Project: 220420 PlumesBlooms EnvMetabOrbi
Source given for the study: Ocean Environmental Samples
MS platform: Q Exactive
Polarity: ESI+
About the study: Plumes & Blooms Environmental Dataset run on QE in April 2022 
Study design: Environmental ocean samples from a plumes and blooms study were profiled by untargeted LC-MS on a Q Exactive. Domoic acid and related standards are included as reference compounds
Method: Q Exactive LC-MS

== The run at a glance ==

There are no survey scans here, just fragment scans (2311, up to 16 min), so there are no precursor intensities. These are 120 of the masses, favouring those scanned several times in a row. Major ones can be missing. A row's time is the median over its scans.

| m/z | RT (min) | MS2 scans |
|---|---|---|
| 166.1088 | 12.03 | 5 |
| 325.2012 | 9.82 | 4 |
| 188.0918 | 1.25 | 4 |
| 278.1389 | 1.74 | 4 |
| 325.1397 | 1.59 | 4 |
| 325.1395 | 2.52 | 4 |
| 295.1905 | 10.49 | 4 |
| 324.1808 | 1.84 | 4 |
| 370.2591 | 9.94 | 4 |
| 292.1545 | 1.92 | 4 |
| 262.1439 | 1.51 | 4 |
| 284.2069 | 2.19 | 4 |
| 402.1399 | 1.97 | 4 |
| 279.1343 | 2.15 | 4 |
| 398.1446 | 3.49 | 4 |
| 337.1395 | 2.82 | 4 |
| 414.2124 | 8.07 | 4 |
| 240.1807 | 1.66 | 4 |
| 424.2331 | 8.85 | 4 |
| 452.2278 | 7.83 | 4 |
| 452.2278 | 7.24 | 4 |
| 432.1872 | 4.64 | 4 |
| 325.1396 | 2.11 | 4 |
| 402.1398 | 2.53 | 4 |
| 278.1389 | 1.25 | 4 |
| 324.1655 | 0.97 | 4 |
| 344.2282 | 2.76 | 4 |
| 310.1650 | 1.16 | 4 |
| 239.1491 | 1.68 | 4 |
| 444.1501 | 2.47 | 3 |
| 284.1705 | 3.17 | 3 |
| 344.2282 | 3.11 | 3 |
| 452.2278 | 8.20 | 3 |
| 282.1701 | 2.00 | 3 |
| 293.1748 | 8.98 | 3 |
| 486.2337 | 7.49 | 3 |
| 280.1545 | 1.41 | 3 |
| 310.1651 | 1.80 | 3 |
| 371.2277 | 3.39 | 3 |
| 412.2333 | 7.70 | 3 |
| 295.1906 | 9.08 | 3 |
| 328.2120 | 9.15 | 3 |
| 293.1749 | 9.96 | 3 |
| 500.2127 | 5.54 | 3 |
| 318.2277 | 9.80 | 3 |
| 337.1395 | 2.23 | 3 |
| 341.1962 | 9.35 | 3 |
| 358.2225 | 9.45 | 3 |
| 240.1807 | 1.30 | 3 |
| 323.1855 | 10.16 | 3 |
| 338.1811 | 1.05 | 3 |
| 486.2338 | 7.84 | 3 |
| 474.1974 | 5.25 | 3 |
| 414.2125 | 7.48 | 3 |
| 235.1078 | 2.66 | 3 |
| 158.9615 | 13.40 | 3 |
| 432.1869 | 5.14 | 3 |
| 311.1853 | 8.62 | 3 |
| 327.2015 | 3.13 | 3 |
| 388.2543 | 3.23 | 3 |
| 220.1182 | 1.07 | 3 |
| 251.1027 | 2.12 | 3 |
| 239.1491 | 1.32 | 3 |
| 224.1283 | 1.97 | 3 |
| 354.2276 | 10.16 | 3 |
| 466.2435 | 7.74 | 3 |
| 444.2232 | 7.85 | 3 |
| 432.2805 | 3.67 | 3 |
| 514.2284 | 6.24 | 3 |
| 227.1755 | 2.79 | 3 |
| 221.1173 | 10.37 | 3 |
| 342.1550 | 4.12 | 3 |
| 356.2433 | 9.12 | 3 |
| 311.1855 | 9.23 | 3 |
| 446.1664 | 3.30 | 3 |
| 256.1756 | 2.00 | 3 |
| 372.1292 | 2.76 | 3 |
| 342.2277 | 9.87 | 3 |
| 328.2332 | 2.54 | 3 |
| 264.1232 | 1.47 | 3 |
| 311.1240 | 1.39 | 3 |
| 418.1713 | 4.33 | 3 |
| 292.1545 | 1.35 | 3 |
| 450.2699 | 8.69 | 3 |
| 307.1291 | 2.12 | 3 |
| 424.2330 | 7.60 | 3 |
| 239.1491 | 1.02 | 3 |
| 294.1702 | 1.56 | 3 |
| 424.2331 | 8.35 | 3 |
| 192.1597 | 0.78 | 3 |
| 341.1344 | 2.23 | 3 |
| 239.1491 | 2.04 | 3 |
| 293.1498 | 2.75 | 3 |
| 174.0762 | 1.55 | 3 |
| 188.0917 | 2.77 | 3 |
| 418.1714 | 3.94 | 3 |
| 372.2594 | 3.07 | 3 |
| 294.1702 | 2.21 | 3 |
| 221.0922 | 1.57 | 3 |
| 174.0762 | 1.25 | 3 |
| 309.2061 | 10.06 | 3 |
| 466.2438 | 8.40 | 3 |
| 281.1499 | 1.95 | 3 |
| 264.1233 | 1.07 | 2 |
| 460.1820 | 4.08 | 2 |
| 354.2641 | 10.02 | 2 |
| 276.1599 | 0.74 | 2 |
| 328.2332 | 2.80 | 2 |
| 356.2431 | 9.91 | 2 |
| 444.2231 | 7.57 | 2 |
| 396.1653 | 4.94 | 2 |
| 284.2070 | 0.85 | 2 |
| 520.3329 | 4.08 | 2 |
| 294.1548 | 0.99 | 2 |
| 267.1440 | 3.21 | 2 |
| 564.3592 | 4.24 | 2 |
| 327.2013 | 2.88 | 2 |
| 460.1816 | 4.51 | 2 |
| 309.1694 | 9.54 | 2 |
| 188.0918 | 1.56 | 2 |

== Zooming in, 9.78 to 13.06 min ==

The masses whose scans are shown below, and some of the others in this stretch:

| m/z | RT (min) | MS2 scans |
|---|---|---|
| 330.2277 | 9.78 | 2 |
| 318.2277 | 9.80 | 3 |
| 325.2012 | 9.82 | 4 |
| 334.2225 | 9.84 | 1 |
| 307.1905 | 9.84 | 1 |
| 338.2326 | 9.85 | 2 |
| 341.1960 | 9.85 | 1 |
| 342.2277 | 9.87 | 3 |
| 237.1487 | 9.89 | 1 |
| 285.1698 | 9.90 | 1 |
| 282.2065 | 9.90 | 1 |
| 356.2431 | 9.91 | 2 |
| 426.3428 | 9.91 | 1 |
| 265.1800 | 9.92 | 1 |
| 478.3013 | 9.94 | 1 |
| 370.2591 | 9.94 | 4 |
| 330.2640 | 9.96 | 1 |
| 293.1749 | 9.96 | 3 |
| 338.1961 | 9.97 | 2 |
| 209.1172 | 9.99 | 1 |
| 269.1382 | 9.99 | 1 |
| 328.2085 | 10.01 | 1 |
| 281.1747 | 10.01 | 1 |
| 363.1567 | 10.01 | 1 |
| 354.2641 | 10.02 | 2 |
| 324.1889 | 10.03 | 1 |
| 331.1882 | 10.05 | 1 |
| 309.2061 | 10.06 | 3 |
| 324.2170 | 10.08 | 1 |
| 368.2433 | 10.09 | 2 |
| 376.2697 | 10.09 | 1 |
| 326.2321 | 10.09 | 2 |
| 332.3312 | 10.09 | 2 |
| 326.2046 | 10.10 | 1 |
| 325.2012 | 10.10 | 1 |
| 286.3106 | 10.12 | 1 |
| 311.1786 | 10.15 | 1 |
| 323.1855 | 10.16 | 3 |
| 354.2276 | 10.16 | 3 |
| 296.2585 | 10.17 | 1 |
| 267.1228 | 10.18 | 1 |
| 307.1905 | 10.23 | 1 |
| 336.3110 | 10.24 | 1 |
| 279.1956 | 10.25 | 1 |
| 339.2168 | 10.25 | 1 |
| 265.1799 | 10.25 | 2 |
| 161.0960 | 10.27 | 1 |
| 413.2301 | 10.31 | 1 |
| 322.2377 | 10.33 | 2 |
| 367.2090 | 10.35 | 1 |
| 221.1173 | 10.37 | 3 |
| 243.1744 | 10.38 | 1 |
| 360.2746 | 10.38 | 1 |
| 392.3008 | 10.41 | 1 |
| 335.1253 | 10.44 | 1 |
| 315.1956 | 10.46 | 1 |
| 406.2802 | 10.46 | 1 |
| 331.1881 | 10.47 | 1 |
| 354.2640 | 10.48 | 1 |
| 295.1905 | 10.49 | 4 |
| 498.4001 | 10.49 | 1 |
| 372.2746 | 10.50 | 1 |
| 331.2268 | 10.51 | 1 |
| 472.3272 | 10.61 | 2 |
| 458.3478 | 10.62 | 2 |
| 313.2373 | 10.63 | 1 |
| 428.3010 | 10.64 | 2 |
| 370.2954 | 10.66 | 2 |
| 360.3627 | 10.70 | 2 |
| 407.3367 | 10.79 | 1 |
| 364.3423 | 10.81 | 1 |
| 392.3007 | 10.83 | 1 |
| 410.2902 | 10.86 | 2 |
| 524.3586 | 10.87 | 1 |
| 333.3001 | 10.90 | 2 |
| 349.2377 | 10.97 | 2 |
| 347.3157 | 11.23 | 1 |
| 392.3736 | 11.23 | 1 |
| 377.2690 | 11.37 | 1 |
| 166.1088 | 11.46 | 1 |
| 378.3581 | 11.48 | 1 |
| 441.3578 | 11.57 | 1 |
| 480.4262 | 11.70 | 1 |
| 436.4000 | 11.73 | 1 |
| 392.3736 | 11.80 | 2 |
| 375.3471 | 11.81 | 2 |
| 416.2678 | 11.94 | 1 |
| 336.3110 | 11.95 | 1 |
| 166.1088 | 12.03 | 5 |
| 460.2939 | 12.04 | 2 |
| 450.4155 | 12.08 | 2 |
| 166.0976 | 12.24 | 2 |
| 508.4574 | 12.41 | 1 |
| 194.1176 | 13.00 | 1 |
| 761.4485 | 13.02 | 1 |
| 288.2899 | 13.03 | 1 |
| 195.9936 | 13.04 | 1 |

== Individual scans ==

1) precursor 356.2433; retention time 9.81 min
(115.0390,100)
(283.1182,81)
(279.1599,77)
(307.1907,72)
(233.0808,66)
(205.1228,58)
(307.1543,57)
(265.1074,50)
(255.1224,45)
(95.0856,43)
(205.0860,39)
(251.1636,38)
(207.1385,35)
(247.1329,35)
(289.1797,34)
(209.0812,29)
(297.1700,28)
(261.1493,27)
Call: Ion formula probably C19H34NO5+. Confidence 0.88.
Peak assignments: 95.0856 C7H11+ | 115.0390 C5H7O3+ | 207.1385 C13H19O2+ | 251.1636 C15H23O3+ | 255.1224 C13H19O5+ | 261.1493 C16H21O3+ | 279.1599 C16H23O4+ | 289.1797 C18H25O3+ | 297.1700 C16H25O5+ (C3H9N lost) | 307.1907 C18H27O4+

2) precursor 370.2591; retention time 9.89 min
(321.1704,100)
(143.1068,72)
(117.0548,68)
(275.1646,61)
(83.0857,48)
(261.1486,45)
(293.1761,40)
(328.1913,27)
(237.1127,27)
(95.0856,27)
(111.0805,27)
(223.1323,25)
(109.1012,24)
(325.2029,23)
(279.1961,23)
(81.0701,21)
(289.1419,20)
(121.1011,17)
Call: Ion formula probably C20H36NO5+. Confidence 0.86.
Peak assignments: 81.0701 C6H9+ | 83.0857 C6H11+ | 95.0856 C7H11+ | 109.1012 C8H13+ | 111.0805 C7H11O+ | 117.0548 C5H9O3+ | 121.1011 C9H13+ | 143.1068 C8H15O2+ | 223.1323 C13H19O3+ | 275.1646 C17H23O3+ | 279.1961 C17H27O3+ (C3H9NO2 lost)

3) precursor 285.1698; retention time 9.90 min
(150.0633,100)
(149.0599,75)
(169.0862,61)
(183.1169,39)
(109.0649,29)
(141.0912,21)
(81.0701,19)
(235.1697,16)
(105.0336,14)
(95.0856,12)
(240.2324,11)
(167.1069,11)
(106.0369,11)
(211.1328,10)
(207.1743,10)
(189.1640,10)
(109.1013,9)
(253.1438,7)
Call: Likely formula C15H24O5 ([M+H]+, ion C15H25O5+). Confidence 0.76.
Peak assignments: 81.0701 C6H9+ | 95.0856 C7H11+ | 105.0336 C7H5O+ | 109.0649 C7H9O+ | 109.1013 C8H13+ | 141.0912 C8H13O2+ | 149.0599 C9H9O2+ | 167.1069 C10H15O2+ | 169.0862 C9H13O3+ | 183.1169 C14H15+ | 189.1640 C14H21+ (CH4O5 lost) | 207.1743 C14H23O+ (CH2O4 lost) | 211.1328 C12H19O3+ (C3H6O2 lost) | 253.1438 C14H21O4+ (CH4O lost)

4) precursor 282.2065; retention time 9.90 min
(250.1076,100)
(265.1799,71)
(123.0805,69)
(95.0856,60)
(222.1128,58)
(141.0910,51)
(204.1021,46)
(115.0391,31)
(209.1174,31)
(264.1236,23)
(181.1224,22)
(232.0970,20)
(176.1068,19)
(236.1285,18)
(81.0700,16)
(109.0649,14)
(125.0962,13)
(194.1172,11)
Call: Ion formula probably C16H28NO3+. Confidence 0.81.
Peak assignments: 81.0700 C6H9+ | 95.0856 C7H11+ | 109.0649 C7H9O+ | 115.0391 C5H7O3+ | 123.0805 C8H11O+ | 125.0962 C8H13O+ | 141.0910 C8H13O2+ | 181.1224 C11H17O2+ | 194.1172 C11H16NO2+ (C5H12O lost) | 209.1174 C12H17O3+ (C4H11N lost) | 265.1799 C16H25O3+ (NH3 lost)

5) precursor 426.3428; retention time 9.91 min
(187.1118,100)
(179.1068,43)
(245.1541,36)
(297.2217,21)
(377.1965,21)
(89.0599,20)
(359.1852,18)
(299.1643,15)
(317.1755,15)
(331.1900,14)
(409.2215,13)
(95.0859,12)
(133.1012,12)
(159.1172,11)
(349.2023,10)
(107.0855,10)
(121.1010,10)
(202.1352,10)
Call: [M+NH4]+ of C21H44O7; best candidate, uncertain: CCCCCCCCCOCCOCCOCCOCCOCCOCCO. Confidence 0.60. Class: Organooxygen compounds. A better scan would help confirm this.
Peak assignments: 89.0599 C4H9O2+ | 95.0859 C7H11+ | 107.0855 C8H11+ | 121.1010 C9H13+ | 133.1012 C10H13+ | 159.1172 C12H15+ | 179.1068 C11H15O2+ | 187.1118 C13H15O+ | 202.1352 C14H18O+•
Ranked candidates for C21H44O7 [M+NH4]+: CCCCCCCCCOCCOCCOCCOCCOCCOCCO (0.60) | none of these (0.40)

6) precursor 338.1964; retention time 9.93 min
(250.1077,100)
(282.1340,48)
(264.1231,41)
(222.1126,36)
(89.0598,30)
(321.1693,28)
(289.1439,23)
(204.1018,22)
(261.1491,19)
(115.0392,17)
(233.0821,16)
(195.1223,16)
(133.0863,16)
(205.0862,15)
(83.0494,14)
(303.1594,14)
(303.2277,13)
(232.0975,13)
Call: The ion is C18H28NO5+. Confidence 1.00.
Peak assignments: 83.0494 C5H7O+ | 115.0392 C5H7O3+ | 195.1223 C8H19O5+ | 204.1018 C12H14NO2+ | 205.0862 C12H13O3+ | 222.1126 C12H16NO3+ | 250.1077 C13H16NO4+ (C5H12O lost) | 261.1491 C16H21O3+ (C2H7NO2 lost) | 264.1231 C14H18NO4+ (C4H10O lost) | 282.1340 C14H20NO5+ (C4H8 lost) | 289.1439 C17H21O4+ | 303.1594 C18H23O4+ (H2O + NH3 lost) | 321.1693 C18H25O5+ (NH3 lost)

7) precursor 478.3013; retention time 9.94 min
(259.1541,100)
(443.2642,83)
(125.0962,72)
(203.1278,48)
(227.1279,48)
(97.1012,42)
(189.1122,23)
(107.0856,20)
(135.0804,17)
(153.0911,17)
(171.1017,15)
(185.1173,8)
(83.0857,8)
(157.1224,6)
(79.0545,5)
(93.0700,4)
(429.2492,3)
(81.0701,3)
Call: Ion formula probably C23H44NO9+.
Peak assignments: 79.0545 C6H7+ | 83.0857 C6H11+ | 93.0700 C7H9+ | 97.1012 C7H13+ | 107.0856 C8H11+ | 125.0962 C8H13O+ | 135.0804 C9H11O+ | 153.0911 C9H13O2+ | 157.1224 C9H17O2+ | 171.1017 C9H15O3+ | 185.1173 C10H17O3+ | 189.1122 C9H17O4+ | 203.1278 C10H19O4+ | 227.1279 C12H19O4+ | 259.1541 C13H23O5+ | 443.2642 C23H39O8+ (H2O + NH3 lost)

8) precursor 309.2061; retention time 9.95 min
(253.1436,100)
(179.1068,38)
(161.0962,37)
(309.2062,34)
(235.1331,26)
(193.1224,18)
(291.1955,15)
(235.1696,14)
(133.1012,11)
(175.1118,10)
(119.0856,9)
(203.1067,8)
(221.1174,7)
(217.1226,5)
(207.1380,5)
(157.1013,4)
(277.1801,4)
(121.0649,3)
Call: The ion is C18H29O4+. A better scan would help confirm this. Confidence 0.92.
Peak assignments: 119.0856 C9H11+ | 133.1012 C10H13+ | 157.1013 C12H13+ | 161.0962 C11H13O+ | 175.1118 C12H15O+ | 179.1068 C11H15O2+ | 193.1224 C12H17O2+ | 207.1380 C13H19O2+ | 221.1174 C13H17O3+ (C5H12O lost) | 235.1331 C14H19O3+ (C4H10O lost) | 235.1696 C15H23O2+ (C3H6O2 lost) | 253.1436 C14H21O4+ (C4H8 lost) | 291.1955 C18H27O3+ (H2O lost) | 309.2062 precursor

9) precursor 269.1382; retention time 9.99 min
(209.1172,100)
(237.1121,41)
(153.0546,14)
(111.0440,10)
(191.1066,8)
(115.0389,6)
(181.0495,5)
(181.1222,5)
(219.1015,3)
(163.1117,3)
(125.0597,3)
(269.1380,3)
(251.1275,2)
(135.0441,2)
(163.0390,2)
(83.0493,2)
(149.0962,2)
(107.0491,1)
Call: The ion is C14H21O5+. Confidence 1.00.
Peak assignments: 111.0440 C6H7O2+ | 115.0389 C5H7O3+ | 153.0546 C8H9O3+ | 181.0495 C9H9O4+ (C5H12O lost) | 181.1222 C11H17O2+ (C3H4O3 lost) | 191.1066 C12H15O2+ (C2H6O3 lost) | 209.1172 C12H17O3+ (C2H4O2 lost) | 237.1121 C13H17O4+ (CH4O lost) | 269.1380 precursor

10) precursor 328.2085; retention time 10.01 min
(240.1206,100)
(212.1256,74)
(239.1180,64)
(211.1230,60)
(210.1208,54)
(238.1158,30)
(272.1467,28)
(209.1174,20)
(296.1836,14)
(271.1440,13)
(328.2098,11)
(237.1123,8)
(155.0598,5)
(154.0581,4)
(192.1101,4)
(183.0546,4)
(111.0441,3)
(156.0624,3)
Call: Neutral losses: CH4O to 296.1836, C4H8 to 272.1467.

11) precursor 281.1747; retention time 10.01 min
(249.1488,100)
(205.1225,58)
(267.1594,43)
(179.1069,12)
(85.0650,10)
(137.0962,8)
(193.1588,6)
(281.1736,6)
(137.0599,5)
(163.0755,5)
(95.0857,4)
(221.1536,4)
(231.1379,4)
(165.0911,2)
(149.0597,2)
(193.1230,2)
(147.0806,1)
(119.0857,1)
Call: Likely formula C16H24O4 ([M+H]+, ion C16H25O4+). Confidence 0.96.
Peak assignments: 85.0650 C5H9O+ | 95.0857 C7H11+ | 137.0599 C8H9O2+ | 137.0962 C9H13O+ | 163.0755 C10H11O2+ | 179.1069 C11H15O2+ | 193.1588 C13H21O+ (C3H4O3 lost) | 205.1225 C13H17O2+ (C3H8O2 lost) | 221.1536 C14H21O2+ (C2H4O2 lost) | 249.1488 C15H21O3+ (CH4O lost) | 267.1594 C15H23O4+ (CH2 lost) | 281.1736 precursor

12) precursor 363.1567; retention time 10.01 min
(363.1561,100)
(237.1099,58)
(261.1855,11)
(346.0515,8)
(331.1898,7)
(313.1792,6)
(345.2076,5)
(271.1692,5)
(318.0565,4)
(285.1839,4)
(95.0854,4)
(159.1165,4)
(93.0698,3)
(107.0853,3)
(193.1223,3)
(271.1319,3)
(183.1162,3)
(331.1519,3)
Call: Ion formula probably C18H28KO5+. This ion alone may not settle the call.

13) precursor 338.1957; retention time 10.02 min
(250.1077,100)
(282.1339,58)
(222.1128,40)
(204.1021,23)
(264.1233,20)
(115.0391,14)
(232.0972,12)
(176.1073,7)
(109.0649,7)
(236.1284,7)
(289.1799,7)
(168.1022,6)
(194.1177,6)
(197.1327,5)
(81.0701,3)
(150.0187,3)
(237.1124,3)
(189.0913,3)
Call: Likely formula C18H27NO5 ([M+H]+, ion C18H28NO5+). Confidence 0.87.
Peak assignments: 109.0649 C7H9O+ | 115.0391 C5H7O3+ | 168.1022 C9H14NO2+ | 176.1073 C11H14NO+ | 194.1177 C11H16NO2+ | 197.1327 C15H17+ | 204.1021 C12H14NO2+ | 222.1128 C12H16NO3+ | 236.1284 C13H18NO3+ | 250.1077 C13H16NO4+ (C5H12O lost) | 264.1233 C14H18NO4+ (C4H10O lost) | 282.1339 C14H20NO5+ (C4H8 lost)

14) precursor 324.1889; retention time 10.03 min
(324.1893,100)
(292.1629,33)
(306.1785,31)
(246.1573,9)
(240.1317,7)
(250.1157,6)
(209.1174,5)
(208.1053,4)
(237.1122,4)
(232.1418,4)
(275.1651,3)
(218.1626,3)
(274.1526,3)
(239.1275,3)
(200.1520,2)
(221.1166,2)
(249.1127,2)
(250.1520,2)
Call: Ion formula probably C18H27O5+. The selected precursor is its M+1 isotope peak.

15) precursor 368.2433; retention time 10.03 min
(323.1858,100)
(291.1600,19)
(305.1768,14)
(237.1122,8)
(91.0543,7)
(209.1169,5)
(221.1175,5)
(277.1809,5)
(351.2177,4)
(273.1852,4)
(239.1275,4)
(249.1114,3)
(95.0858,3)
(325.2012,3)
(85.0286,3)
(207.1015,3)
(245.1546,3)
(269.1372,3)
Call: The ion is C20H34NO5+. Confidence 0.99.
Peak assignments: 91.0543 C7H7+ | 209.1169 C12H17O3+ | 221.1175 C13H17O3+ | 237.1122 C13H17O4+ | 239.1275 C13H19O4+ | 273.1852 C18H25O2+ | 277.1809 C17H25O3+ (C3H9NO2 lost) | 291.1600 C17H23O4+ | 323.1858 C18H27O5+ (C2H7N lost) | 351.2177 C20H31O5+ (NH3 lost)

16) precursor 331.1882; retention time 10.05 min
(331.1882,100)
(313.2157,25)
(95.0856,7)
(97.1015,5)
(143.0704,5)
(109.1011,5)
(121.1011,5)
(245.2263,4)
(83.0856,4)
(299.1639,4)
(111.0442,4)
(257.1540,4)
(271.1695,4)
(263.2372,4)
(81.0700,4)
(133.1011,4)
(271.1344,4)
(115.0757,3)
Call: Ion formula probably C18H28NaO4+. Confidence 0.54.
Peak assignments: 81.0700 C6H9+ | 83.0856 C6H11+ | 95.0856 C7H11+ | 97.1015 C7H13+ | 109.1011 C8H13+ | 111.0442 C6H7O2+ | 115.0757 C6H11O2+ | 121.1011 C9H13+ | 133.1011 C10H13+ | 143.0704 C7H11O3+ | 257.1540 C17H21O2+ | 271.1695 C18H23O2+ | 331.1882 precursor

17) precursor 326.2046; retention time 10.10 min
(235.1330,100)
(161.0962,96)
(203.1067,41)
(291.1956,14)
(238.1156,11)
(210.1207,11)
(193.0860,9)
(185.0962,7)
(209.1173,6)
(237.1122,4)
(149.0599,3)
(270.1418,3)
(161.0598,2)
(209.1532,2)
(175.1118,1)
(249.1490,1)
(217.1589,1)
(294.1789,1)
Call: Likely formula C18H28O5 ([M+H]+, ion C18H29O5+). The selected precursor is its M+1 isotope peak. Confidence 0.78.

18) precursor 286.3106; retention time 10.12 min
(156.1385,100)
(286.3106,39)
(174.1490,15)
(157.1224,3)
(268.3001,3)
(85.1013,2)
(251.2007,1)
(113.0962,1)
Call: Ion formula probably C18H40NO+.

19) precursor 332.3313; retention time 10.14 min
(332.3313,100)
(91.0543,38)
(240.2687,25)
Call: Benzyl-dimethyl-tetradecylammonium, CCCCCCCCCCCCCC[N+](C)(C)Cc1ccccc1 or a close isomer (C23H42N, [M]+). Confidence 0.97.
Peak assignments: 91.0543 C7H7+ | 240.2687 C16H34N+ (C7H8 lost) | 332.3313 precursor

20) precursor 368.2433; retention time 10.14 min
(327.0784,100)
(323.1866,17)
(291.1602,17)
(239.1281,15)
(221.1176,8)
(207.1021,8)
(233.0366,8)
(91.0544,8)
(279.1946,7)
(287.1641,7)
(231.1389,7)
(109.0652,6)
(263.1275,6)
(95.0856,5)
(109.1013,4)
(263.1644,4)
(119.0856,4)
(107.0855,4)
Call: Likely formula C20H30O5 ([M+NH4]+, ion C20H34NO5+).

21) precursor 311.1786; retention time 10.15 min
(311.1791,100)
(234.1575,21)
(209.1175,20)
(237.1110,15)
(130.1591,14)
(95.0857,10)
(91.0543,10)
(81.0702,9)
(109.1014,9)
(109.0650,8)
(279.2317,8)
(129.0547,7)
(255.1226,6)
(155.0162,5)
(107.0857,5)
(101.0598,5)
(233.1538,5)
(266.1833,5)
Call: Small ions: 130.1591 C8H20N+, 109.1014 C8H13+, 109.0650 C7H9O+, 107.0857 C8H11+, 101.0598 C5H9O2+, 95.0857 C7H11+, 91.0543 C7H7+, 81.0702 C6H9+. Possible markers: 91.0543 (benzyl or tropylium).

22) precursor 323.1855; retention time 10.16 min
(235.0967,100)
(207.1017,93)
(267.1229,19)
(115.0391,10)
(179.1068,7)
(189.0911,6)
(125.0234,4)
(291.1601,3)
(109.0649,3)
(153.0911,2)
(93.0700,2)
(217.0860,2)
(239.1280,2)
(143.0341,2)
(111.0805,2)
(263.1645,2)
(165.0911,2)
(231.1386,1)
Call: Likely formula C18H26O5 ([M+H]+, ion C18H27O5+). Confidence 0.87.
Peak assignments: 115.0391 C5H7O3+ | 179.1068 C11H15O2+ | 189.0911 C12H13O2+ | 207.1017 C12H15O3+ | 235.0967 C13H15O4+ (C5H12O lost) | 267.1229 C14H19O5+ (C4H8 lost)

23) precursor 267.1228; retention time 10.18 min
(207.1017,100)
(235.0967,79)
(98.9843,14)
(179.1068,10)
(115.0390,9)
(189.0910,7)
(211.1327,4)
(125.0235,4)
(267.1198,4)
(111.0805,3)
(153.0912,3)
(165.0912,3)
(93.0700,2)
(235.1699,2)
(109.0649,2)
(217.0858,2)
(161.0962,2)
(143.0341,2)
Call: Likely formula C14H18O5 ([M+H]+, ion C14H19O5+). Confidence 0.88.
Peak assignments: 115.0390 C5H7O3+ | 179.1068 C11H15O2+ (C3H4O3 lost) | 189.0910 C12H13O2+ (C2H6O3 lost) | 207.1017 C12H15O3+ (C2H4O2 lost) | 211.1327 C12H19O3+ (C2O2 lost) | 235.0967 C13H15O4+ (CH4O lost)

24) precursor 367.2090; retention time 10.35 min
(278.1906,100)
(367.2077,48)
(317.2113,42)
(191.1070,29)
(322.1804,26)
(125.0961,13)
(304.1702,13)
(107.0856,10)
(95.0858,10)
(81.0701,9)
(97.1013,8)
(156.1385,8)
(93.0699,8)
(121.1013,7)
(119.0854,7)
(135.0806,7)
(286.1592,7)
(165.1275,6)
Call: The ion is C18H32NaO6+. This ion alone may not settle the call.

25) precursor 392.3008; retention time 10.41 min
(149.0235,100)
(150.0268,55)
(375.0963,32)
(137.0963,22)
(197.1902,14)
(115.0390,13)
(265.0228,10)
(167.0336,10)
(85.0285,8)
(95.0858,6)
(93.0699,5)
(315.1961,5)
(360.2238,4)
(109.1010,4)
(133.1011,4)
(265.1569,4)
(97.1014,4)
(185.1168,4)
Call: Ion formula probably C20H42NO6+. This ion alone may not settle the call.

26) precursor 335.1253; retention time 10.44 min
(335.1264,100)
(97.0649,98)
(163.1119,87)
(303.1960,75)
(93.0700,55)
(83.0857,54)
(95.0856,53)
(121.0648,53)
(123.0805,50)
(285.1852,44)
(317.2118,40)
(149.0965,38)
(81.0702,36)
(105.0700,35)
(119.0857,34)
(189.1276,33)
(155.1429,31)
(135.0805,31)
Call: Ion formula probably C19H20NaO4+. Confidence 0.54.
Peak assignments: 81.0702 C6H9+ | 83.0857 C6H11+ | 93.0700 C7H9+ | 95.0856 C7H11+ | 97.0649 C6H9O+ | 105.0700 C8H9+ | 119.0857 C9H11+ | 121.0648 C8H9O+ | 123.0805 C8H11O+ | 135.0805 C9H11O+ | 149.0965 C10H13O+ | 163.1119 C11H15O+ | 189.1276 C13H17O+ | 335.1264 precursor

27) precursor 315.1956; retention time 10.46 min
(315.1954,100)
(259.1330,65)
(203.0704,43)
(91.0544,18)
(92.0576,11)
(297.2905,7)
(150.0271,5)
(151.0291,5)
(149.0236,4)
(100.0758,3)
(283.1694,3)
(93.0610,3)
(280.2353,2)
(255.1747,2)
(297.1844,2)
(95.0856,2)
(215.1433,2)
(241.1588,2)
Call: Likely formula C20H26O3 ([M+H]+, ion C20H27O3+). Confidence 0.83.
Peak assignments: 91.0544 C7H7+ | 149.0236 C8H5O3+ | 203.0704 C12H11O3+ | 259.1330 C16H19O3+ (C4H8 lost) | 283.1694 C19H23O2+ (CH4O lost) | 315.1954 precursor

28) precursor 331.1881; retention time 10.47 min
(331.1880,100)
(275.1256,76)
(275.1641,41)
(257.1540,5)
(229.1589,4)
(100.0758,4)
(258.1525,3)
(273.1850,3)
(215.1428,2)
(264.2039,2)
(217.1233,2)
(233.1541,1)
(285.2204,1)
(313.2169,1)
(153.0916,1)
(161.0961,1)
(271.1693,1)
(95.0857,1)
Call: The ion is C18H28NaO4+. This ion alone may not settle the call. Confidence 0.98.
Peak assignments: 229.1589 C16H21O+ | 257.1540 C17H21O2+ | 275.1256 C14H20NaO4+ (C4H8 lost) | 275.1641 C17H23O3+ | 331.1880 precursor

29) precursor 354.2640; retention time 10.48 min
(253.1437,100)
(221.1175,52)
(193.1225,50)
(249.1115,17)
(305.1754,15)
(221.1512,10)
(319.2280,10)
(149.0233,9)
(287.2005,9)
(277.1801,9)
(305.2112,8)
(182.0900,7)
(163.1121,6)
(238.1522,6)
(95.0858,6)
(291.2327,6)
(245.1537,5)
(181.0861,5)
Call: Likely formula C20H32O4 ([M+NH4]+, ion C20H36NO4+). Confidence 0.97.
Peak assignments: 95.0858 C7H11+ | 149.0233 C8H5O3+ | 163.1121 C11H15O+ | 181.0861 C10H13O3+ | 193.1225 C12H17O2+ | 253.1437 C14H21O4+ | 277.1801 C17H25O3+ | 287.2005 C19H27O2+ | 291.2327 C19H31O2+ (CH5NO2 lost) | 305.2112 C19H29O3+ | 319.2280 C20H31O3+ (H2O + NH3 lost)

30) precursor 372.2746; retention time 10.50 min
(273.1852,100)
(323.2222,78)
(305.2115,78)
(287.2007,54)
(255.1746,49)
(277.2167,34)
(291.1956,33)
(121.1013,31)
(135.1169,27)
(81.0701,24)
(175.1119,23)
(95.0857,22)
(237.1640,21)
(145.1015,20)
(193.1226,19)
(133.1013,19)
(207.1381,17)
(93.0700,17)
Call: Likely formula C20H34O5 ([M+NH4]+, ion C20H38NO5+). Confidence 0.99.
Peak assignments: 81.0701 C6H9+ | 93.0700 C7H9+ | 95.0857 C7H11+ | 121.1013 C9H13+ | 133.1013 C10H13+ | 135.1169 C10H15+ | 145.1015 C11H13+ | 175.1119 C12H15O+ | 193.1226 C12H17O2+ | 255.1746 C18H23O+ | 273.1852 C18H25O2+ | 277.2167 C18H29O2+ | 287.2007 C19H27O2+ | 291.1956 C18H27O3+ | 305.2115 C19H29O3+ | 323.2222 C19H31O4+

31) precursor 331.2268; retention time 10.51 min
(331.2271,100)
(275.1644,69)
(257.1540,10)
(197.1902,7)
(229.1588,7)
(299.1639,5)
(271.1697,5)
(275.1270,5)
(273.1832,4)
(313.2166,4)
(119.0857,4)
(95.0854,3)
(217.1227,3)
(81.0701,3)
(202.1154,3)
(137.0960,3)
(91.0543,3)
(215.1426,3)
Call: The ion is C21H31O3+. Confidence 1.00.
Peak assignments: 81.0701 C6H9+ | 91.0543 C7H7+ | 95.0854 C7H11+ | 119.0857 C9H11+ | 137.0960 C9H13O+ | 197.1902 C13H25O+ | 217.1227 C14H17O2+ | 229.1588 C16H21O+ | 257.1540 C17H21O2+ (C4H10O lost) | 271.1697 C18H23O2+ (C3H8O lost) | 275.1644 C17H23O3+ (C4H8 lost) | 313.2166 C21H29O2+ (H2O lost) | 331.2271 precursor

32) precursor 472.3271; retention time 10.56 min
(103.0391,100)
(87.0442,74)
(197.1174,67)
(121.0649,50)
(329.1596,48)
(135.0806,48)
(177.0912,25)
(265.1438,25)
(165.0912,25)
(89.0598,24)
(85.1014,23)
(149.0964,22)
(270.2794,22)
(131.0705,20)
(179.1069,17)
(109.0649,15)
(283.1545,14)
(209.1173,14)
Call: The ion is C25H46NO7+. Confidence 0.96.
Peak assignments: 85.1014 C6H13+ | 87.0442 C4H7O2+ | 103.0391 C4H7O3+ | 109.0649 C7H9O+ | 121.0649 C8H9O+ | 131.0705 C6H11O3+ | 135.0806 C9H11O+ | 149.0964 C10H13O+ | 165.0912 C10H13O2+ | 177.0912 C11H13O2+ | 179.1069 C11H15O2+ | 197.1174 C11H17O3+ | 209.1173 C12H17O3+ | 270.2794 C17H36NO+ | 283.1545 C15H23O5+ | 329.1596 C16H25O7+

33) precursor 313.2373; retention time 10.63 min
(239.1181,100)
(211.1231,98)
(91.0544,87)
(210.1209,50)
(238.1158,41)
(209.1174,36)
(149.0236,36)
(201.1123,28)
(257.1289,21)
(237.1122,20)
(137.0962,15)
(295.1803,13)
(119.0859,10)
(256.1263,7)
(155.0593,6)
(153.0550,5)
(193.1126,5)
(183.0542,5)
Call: The ion is C18H33O4+. A better scan would help confirm this. Much of the strong signal is not assigned to this ion.

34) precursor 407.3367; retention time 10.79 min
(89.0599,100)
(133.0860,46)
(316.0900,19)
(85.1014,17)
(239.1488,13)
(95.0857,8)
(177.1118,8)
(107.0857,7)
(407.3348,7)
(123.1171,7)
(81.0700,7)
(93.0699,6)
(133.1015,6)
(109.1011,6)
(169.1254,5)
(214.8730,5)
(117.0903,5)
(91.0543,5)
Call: [M+H]+ of C22H46O6; a weak lead is Laureth-5, CCCCCCCCCCCCOCCOCCOCCOCCOCCO or something close to it. Confidence 0.53. Class: Organooxygen compounds.
Peak assignments: 81.0700 C6H9+ | 85.1014 C6H13+ | 91.0543 C7H7+ | 93.0699 C7H9+ | 95.0857 C7H11+ | 107.0857 C8H11+ | 109.1011 C8H13+ | 117.0903 C6H13O2+ | 123.1171 C9H15+ | 133.1015 C10H13+ | 239.1488 C10H23O6+ | 407.3348 precursor
Ranked candidates for C22H46O6 [M+H]+: Laureth-5, CCCCCCCCCCCCOCCOCCOCCOCCOCCO (0.29) | none of these (0.71)

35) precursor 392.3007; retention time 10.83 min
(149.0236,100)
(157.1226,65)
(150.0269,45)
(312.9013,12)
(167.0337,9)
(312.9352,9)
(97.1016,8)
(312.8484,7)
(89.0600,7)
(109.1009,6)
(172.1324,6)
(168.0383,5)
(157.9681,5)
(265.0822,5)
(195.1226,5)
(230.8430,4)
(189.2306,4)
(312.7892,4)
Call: Ion formula probably C20H42NO6+. This ion alone may not settle the call.

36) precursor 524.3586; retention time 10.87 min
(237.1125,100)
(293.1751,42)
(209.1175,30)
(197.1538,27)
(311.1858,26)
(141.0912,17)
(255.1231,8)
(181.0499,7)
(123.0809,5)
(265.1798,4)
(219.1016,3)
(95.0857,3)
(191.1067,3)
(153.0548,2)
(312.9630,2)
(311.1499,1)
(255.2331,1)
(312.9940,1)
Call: Likely formula C29H46O7 ([M+NH4]+, ion C29H50NO7+). Confidence 0.76.
Peak assignments: 123.0809 C8H11O+ | 141.0912 C8H13O2+ | 181.0499 C9H9O4+ | 197.1538 C12H21O2+ | 209.1175 C12H17O3+ | 237.1125 C13H17O4+ | 255.1231 C13H19O5+ | 265.1798 C16H25O3+ | 293.1751 C17H25O4+ | 311.1858 C17H27O5+

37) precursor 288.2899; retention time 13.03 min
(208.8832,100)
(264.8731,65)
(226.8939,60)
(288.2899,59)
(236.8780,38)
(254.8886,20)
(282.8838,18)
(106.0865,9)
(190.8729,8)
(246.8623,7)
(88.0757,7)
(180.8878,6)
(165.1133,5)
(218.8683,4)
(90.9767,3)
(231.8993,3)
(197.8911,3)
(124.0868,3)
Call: Likely formula C17H34O2 ([M+NH4]+, ion C17H38NO2+). Much of the strong signal is not assigned to this ion.

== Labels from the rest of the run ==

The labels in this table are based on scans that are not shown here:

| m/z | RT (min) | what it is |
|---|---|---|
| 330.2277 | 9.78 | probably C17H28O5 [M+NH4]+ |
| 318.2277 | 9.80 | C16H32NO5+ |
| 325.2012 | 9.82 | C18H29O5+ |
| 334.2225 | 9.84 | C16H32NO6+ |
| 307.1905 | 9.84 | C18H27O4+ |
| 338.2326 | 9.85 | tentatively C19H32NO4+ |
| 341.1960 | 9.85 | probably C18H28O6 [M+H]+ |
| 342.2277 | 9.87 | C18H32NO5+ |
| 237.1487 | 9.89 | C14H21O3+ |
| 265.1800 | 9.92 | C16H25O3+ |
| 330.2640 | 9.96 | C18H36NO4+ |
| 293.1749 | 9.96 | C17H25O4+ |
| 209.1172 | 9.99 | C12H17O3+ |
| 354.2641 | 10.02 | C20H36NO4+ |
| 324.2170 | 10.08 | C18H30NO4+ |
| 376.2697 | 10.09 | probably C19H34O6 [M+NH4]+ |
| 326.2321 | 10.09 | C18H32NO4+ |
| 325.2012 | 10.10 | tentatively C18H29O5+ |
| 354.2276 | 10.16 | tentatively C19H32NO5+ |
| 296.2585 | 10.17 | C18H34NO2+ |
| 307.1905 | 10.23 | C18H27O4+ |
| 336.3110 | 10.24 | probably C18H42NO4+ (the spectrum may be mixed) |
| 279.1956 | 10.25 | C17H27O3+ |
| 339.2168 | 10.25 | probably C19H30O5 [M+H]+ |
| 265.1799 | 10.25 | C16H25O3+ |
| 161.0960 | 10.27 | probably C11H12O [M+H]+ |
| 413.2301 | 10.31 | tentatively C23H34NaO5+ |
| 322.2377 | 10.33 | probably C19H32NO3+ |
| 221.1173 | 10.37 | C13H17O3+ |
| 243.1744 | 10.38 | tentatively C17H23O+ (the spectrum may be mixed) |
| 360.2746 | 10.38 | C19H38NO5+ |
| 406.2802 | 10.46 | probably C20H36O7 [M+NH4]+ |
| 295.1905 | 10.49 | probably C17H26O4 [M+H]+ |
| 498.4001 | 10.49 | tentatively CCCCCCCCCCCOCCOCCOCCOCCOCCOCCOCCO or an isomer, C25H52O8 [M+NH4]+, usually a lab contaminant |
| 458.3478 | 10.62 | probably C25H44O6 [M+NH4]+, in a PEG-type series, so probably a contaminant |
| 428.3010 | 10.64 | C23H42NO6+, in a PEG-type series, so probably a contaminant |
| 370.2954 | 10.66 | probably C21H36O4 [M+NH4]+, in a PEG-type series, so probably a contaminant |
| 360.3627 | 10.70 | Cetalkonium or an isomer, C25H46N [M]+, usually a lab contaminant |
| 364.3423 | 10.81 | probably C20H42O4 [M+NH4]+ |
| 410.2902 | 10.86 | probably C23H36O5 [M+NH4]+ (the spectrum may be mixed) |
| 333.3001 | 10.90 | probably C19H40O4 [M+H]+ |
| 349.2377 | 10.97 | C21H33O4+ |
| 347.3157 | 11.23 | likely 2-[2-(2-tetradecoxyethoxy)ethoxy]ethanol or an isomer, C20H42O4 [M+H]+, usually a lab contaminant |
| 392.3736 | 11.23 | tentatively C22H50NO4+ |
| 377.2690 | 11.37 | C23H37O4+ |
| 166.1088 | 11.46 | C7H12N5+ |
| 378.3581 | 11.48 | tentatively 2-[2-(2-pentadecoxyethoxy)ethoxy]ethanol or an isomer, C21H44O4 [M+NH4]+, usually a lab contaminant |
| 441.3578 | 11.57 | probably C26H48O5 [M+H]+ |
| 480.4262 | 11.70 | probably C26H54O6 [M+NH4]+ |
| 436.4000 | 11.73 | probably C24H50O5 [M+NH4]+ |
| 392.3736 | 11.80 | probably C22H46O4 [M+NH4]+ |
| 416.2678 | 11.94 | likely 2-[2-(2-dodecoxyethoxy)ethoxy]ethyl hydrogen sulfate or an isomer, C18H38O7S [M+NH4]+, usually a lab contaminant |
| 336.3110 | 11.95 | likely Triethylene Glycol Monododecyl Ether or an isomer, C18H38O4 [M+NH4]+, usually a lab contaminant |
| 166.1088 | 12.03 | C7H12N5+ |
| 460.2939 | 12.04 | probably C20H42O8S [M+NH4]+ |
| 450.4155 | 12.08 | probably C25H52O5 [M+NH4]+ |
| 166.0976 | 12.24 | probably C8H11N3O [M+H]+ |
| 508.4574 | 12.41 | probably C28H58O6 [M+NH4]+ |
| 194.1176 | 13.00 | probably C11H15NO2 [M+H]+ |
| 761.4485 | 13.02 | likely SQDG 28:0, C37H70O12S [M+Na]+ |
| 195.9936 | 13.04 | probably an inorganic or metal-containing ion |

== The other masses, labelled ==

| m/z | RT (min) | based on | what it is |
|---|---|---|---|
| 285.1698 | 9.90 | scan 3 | probably C15H24O5 [M+H]+ |
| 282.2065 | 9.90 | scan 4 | tentatively C16H28NO3+ |
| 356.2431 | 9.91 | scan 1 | tentatively C19H34NO5+ |
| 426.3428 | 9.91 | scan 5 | tentatively CCCCCCCCCOCCOCCOCCOCCOCCOCCO, C21H44O7 [M+NH4]+, usually a lab contaminant |
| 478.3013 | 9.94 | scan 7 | tentatively C23H44NO9+ |
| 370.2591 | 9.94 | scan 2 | tentatively C20H36NO5+ |
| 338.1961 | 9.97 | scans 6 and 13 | probably C18H27NO5 [M+H]+ |
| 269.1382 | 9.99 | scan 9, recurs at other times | C14H21O5+ (perhaps background, or a peak's tail) |
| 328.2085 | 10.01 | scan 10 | unassigned |
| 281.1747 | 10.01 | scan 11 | probably C16H24O4 [M+H]+ |
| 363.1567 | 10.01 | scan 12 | tentatively C18H28KO5+ |
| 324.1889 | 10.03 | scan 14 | perhaps an isotope peak of C18H27O5+ |
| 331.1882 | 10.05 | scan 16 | tentatively C18H28NaO4+ |
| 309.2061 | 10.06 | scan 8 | probably C18H29O4+ |
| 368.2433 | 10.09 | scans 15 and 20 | probably C20H30O5 [M+NH4]+ |
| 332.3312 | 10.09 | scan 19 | Benzyl-dimethyl-tetradecylammonium or an isomer, C23H42N [M]+, usually a lab contaminant |
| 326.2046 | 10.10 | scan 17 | perhaps an isotope peak of C18H29O5+ |
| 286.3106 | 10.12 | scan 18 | tentatively C18H40NO+ |
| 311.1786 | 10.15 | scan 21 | unassigned |
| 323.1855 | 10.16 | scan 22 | probably C18H26O5 [M+H]+ |
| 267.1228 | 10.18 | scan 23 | probably C14H18O5 [M+H]+ |
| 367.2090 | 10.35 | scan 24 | probably C18H32NaO6+ |
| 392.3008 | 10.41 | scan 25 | tentatively C20H42NO6+ |
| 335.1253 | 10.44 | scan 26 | tentatively C19H20NaO4+ |
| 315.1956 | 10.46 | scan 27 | probably C20H26O3 [M+H]+ |
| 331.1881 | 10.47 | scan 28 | probably C18H28NaO4+ |
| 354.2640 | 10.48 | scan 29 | probably C20H32O4 [M+NH4]+, in a PEG-type series, so probably a contaminant |
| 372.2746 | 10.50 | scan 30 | probably C20H34O5 [M+NH4]+ |
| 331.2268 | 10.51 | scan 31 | C21H31O3+ |
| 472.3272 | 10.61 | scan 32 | C25H46NO7+, in a PEG-type series, so probably a contaminant |
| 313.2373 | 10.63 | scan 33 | probably C18H33O4+ (the spectrum may be mixed) |
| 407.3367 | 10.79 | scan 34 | tentatively Laureth-5 or an isomer, C22H46O6 [M+H]+, usually a lab contaminant |
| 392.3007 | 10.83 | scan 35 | tentatively C20H42NO6+ |
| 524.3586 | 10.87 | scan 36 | probably C29H46O7 [M+NH4]+ |
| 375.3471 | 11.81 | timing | probably [M+H]+ of the molecule that gives 392.3736 (C22H46O4) |
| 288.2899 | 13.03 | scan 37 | probably C17H34O2 [M+NH4]+ (the spectrum may be mixed) |

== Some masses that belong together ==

- At 11.80 min, 2 masses probably come from one molecule, C22H46O4: 392.3736 [M+NH4]+ and 375.3471 [M+H]+.